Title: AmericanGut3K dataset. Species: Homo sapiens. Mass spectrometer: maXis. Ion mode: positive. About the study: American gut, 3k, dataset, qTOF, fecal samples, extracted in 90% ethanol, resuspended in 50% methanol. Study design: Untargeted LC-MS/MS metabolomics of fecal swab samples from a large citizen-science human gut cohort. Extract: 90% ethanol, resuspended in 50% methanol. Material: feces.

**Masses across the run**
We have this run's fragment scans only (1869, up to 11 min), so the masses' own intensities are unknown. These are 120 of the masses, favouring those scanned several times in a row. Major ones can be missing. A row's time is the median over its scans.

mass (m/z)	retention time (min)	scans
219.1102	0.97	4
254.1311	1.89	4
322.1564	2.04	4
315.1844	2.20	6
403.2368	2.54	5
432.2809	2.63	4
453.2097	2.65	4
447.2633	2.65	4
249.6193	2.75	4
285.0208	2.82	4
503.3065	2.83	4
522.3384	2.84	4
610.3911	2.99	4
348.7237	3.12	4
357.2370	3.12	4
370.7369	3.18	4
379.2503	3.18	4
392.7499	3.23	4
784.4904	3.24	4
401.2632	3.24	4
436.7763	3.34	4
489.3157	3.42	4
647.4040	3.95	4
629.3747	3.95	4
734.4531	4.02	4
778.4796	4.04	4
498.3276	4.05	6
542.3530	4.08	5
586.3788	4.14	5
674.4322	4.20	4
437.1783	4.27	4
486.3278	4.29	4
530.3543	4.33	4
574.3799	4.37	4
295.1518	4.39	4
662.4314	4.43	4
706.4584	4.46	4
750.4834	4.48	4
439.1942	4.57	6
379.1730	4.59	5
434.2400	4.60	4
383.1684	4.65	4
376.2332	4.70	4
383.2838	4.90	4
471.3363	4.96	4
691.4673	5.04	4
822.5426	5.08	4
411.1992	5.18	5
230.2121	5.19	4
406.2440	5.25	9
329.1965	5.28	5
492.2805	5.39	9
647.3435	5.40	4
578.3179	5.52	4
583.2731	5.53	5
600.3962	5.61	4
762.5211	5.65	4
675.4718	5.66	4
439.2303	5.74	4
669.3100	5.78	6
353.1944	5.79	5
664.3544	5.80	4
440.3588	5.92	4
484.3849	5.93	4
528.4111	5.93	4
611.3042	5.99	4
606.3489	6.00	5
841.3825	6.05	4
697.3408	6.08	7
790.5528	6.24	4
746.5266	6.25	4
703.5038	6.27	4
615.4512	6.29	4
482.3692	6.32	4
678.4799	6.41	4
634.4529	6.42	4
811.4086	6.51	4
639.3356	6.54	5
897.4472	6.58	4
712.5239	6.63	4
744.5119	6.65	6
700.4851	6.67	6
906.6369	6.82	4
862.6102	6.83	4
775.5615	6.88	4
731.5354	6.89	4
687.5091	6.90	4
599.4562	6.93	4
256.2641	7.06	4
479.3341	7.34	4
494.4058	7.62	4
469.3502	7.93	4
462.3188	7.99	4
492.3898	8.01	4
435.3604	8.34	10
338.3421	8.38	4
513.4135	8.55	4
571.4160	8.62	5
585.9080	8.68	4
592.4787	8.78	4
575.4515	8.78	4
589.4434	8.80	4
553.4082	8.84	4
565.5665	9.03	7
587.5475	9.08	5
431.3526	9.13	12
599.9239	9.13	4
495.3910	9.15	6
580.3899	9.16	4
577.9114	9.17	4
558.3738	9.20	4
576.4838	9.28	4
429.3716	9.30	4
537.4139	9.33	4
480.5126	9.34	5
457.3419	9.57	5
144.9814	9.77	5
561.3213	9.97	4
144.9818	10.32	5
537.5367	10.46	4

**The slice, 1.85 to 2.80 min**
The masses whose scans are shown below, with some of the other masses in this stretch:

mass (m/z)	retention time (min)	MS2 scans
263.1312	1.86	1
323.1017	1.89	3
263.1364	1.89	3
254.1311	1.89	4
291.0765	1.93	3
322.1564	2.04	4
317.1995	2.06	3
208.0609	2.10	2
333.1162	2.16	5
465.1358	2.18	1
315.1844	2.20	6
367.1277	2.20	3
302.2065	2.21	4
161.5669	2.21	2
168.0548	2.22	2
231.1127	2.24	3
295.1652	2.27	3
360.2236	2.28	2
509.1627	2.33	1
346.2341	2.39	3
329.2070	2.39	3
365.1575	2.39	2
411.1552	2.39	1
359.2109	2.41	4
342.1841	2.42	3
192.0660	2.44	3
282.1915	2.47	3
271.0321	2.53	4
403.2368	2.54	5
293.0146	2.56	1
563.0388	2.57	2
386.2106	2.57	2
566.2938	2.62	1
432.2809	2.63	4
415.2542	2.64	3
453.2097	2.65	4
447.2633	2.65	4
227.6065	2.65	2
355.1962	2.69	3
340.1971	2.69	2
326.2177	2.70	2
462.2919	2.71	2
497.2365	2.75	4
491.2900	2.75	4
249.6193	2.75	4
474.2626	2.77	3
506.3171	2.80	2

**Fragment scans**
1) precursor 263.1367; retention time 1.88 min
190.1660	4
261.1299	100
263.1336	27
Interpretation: Best ion formula, uncertain: C12H20N2NaO3+. This ion alone may not settle the call.

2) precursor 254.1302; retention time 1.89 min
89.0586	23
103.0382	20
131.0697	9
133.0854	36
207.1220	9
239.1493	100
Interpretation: No confident formula. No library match.

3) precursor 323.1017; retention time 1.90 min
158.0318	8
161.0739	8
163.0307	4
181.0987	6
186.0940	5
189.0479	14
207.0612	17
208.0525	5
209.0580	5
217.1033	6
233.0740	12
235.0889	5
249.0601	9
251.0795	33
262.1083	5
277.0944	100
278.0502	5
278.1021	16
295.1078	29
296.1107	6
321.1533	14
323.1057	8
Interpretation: Best ion formula, uncertain: C18H15N2O4+. This scan alone may not settle the call.

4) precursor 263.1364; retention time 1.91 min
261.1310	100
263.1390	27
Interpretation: Best ion formula, uncertain: C12H20N2NaO3+. This ion alone may not settle the call.

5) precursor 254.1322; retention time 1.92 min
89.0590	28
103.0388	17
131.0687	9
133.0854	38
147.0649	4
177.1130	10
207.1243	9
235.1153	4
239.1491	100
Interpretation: By mass alone: 89.0590 C4H9O2+. No confident formula. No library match.

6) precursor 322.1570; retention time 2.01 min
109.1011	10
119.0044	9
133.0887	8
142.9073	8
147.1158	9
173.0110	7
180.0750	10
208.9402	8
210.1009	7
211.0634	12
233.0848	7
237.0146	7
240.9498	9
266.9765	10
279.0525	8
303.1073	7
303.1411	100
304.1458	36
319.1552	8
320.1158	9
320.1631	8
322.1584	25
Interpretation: Best ion formula, uncertain: C19H20N3O2+. This scan alone may not settle the call.

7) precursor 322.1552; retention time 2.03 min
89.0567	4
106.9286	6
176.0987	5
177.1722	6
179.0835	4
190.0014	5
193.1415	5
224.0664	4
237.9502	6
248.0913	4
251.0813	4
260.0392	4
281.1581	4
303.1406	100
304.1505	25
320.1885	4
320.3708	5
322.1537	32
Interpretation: Best ion formula, uncertain: C19H20N3O2+. This scan alone may not settle the call.

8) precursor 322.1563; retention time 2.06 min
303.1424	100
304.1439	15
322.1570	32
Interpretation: Best ion formula, uncertain: C19H20N3O2+. This scan alone may not settle the call.

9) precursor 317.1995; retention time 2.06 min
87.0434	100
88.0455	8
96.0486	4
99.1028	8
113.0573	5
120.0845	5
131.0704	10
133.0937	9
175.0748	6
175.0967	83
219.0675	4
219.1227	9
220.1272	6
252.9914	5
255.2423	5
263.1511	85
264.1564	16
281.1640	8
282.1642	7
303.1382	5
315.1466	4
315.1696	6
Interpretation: By mass alone: 87.0434 C4H7O2+. No confident formula. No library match.

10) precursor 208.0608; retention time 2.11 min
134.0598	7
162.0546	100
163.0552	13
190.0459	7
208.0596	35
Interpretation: Ion C10H10NO4+, likely [M+H]+ of C10H9NO4; structure open. Estimated probability 0.88.
Assigned peaks:
m/z 208.0596 C10H10NO4+ precursor
m/z 162.0546 C9H8NO2+ (CH2O2 lost)
m/z 134.0598 C8H8NO+ (C2H2O3 lost)

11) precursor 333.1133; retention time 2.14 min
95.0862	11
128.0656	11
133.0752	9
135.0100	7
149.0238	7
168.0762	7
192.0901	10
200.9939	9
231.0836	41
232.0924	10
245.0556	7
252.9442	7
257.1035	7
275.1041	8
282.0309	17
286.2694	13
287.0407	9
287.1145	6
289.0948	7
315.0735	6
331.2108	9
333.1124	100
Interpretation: Best ion formula, uncertain: C12H22NaO9+. This scan alone may not settle the call.

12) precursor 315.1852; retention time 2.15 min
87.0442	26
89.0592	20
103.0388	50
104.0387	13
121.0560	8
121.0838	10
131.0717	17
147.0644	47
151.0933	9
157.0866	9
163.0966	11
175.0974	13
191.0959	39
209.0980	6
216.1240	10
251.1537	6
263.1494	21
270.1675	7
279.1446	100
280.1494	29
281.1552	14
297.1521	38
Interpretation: By mass alone: 103.0388 C4H7O3+, 89.0592 C4H9O2+, 87.0442 C4H7O2+. No confident formula. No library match.

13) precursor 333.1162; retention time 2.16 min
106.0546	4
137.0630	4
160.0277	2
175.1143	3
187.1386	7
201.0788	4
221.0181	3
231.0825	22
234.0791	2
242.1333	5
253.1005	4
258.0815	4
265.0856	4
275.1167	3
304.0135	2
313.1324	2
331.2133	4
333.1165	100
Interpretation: Best ion formula, uncertain: C12H22NaO9+. This scan alone may not settle the call.

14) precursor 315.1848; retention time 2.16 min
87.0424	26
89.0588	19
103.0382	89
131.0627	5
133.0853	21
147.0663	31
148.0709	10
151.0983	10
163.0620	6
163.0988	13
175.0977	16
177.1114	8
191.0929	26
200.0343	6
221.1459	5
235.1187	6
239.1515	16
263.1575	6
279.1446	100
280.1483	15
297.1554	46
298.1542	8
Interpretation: By mass alone: 103.0382 C4H7O3+, 89.0588 C4H9O2+. No confident formula. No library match.

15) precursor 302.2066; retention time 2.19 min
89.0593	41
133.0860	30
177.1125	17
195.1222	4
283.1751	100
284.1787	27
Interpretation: Likely magnesium adduct ion: MgC16H31O2Na+. Estimated probability 0.53.

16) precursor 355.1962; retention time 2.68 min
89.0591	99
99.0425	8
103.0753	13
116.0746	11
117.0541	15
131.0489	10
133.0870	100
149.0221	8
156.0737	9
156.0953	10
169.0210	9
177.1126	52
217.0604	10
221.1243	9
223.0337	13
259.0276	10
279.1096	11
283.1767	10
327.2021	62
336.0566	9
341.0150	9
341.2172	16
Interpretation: Best ion formula, uncertain: C15H31O9+. Estimated probability 0.74.
Assigned peaks:
m/z 327.2021 C14H31O8+ (CO lost)
m/z 149.0221 C8H5O3+
m/z 131.0489 C9H7O+
m/z 117.0541 C5H9O3+
m/z 103.0753 C5H11O2+
m/z 89.0591 C4H9O2+

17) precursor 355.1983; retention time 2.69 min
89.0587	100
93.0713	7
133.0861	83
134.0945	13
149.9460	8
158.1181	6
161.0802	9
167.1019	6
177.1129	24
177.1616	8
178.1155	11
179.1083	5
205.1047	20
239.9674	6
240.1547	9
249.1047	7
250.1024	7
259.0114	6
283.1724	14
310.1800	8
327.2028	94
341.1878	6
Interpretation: Best ion formula, uncertain: C15H31O9+. This scan alone may not settle the call. Estimated probability 0.72.
Assigned peaks:
m/z 161.0802 C7H13O4+ (C8H18O5 lost)
m/z 89.0587 C4H9O2+
Ranked candidates for C15H30O9 [M+H]+:
O=C(O)CCOCCOCCOCCOCCOCCOCCO, p=0.32
COC(=O)COCCOCCOCCOCCOCCOCCO, p=0.05
something else, p=0.63

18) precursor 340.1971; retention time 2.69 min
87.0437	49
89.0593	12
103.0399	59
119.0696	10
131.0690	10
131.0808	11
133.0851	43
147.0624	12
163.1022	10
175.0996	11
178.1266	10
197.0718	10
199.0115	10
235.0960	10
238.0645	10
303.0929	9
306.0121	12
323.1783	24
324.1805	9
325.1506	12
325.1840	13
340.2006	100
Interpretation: By mass alone: 131.0808 C5H11N2O2+, 119.0696 C5H11O3+, 89.0593 C4H9O2+, 87.0437 C4H7O2+. No confident formula. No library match.

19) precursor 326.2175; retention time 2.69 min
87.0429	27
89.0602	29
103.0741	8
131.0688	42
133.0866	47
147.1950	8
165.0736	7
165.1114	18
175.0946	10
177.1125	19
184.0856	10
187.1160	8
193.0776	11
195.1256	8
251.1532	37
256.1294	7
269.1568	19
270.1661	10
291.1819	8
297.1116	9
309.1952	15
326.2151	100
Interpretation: Composition C14H32NO7+; not identified further. This scan alone may not settle the call.

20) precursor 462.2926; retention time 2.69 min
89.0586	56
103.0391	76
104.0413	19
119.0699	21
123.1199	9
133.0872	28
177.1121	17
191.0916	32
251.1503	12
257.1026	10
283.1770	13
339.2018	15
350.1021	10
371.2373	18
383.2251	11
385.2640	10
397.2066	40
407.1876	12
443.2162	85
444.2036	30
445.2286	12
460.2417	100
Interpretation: Best ion formula, uncertain: C19H44NO11+. This scan alone may not settle the call. Some main peaks are unassigned, so the spectrum may be mixed.

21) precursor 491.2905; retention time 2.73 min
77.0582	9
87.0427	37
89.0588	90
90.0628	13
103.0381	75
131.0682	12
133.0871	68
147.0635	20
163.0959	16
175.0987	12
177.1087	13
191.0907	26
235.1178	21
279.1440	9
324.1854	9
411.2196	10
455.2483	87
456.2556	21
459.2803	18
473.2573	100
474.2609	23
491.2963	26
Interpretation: Best ion formula, uncertain: C28H44O5P+. The call may need more than this one scan.

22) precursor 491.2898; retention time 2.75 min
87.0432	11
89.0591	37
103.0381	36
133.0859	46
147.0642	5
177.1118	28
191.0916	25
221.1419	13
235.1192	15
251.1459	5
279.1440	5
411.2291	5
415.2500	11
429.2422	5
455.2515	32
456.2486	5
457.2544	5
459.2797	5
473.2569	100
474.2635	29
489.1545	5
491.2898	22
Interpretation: Best ion formula, uncertain: C28H44O5P+. The call may need more than this one scan.

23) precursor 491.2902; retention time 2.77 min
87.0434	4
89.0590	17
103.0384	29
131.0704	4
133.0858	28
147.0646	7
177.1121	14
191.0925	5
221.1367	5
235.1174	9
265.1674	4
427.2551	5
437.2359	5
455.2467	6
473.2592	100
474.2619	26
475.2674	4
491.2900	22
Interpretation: Best ion formula, uncertain: C28H44O5P+. The call may need more than this one scan.

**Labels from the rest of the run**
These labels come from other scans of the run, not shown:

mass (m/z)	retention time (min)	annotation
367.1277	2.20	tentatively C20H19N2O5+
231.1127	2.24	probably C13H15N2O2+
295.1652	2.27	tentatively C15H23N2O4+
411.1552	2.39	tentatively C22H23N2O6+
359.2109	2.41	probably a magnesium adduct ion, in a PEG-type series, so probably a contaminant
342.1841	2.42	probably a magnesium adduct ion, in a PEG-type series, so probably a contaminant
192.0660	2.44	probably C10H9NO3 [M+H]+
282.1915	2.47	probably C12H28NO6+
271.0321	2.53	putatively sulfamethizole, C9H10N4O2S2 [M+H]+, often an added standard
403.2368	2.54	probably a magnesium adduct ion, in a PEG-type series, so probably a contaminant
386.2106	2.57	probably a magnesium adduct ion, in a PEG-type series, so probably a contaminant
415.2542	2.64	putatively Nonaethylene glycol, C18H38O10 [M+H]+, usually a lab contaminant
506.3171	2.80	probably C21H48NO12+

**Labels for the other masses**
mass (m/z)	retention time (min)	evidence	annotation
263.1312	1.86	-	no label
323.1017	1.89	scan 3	tentatively C18H15N2O4+
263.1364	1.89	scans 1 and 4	tentatively C12H20N2NaO3+
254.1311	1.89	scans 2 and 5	no label
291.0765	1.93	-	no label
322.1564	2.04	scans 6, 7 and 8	tentatively C19H20N3O2+
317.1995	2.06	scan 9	no label
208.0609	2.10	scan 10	probably C10H9NO4 [M+H]+
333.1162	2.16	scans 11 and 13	tentatively C12H22NaO9+
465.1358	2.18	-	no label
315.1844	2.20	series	probably a PEG-type polymer or detergent, in a series with steps of C2H4O
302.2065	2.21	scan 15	probably a magnesium adduct ion
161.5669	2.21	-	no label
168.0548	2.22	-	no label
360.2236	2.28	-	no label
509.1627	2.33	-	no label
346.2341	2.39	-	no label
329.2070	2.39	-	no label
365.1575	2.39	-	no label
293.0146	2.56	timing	probably [M+Na]+ of the molecule that gives 271.0321 (putatively sulfamethizole), often an added standard
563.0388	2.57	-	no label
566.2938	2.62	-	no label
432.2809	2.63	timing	probably [M+NH4]+ of the molecule that gives 415.2542 (putatively Nonaethylene glycol), usually a lab contaminant
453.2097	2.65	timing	probably [M+K]+ of the molecule that gives 415.2542 (putatively Nonaethylene glycol), usually a lab contaminant
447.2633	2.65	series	probably a PEG-type polymer or detergent, in a series with steps of C2H4O
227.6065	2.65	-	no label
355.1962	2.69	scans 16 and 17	tentatively C15H31O9+
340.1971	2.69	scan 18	no label
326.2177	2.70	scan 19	probably C14H32NO7+
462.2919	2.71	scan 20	tentatively C19H44NO11+ (the spectrum may be mixed)
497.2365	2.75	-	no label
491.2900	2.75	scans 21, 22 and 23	tentatively C28H44O5P+, in a PEG-type series, so probably a contaminant
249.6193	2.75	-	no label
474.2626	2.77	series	probably a PEG-type polymer or detergent, in a series with steps of C2H4O

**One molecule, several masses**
- At 2.53 min, 2 masses probably come from one molecule, putatively sulfamethizole (C9H10N4O2S2), often an added standard: 271.0321 [M+H]+ and 293.0146 [M+Na]+.
- At 2.64 min, 3 masses probably come from one molecule, putatively Nonaethylene glycol (C18H38O10), usually a lab contaminant: 415.2542 [M+H]+, 432.2809 [M+NH4]+ and 453.2097 [M+K]+.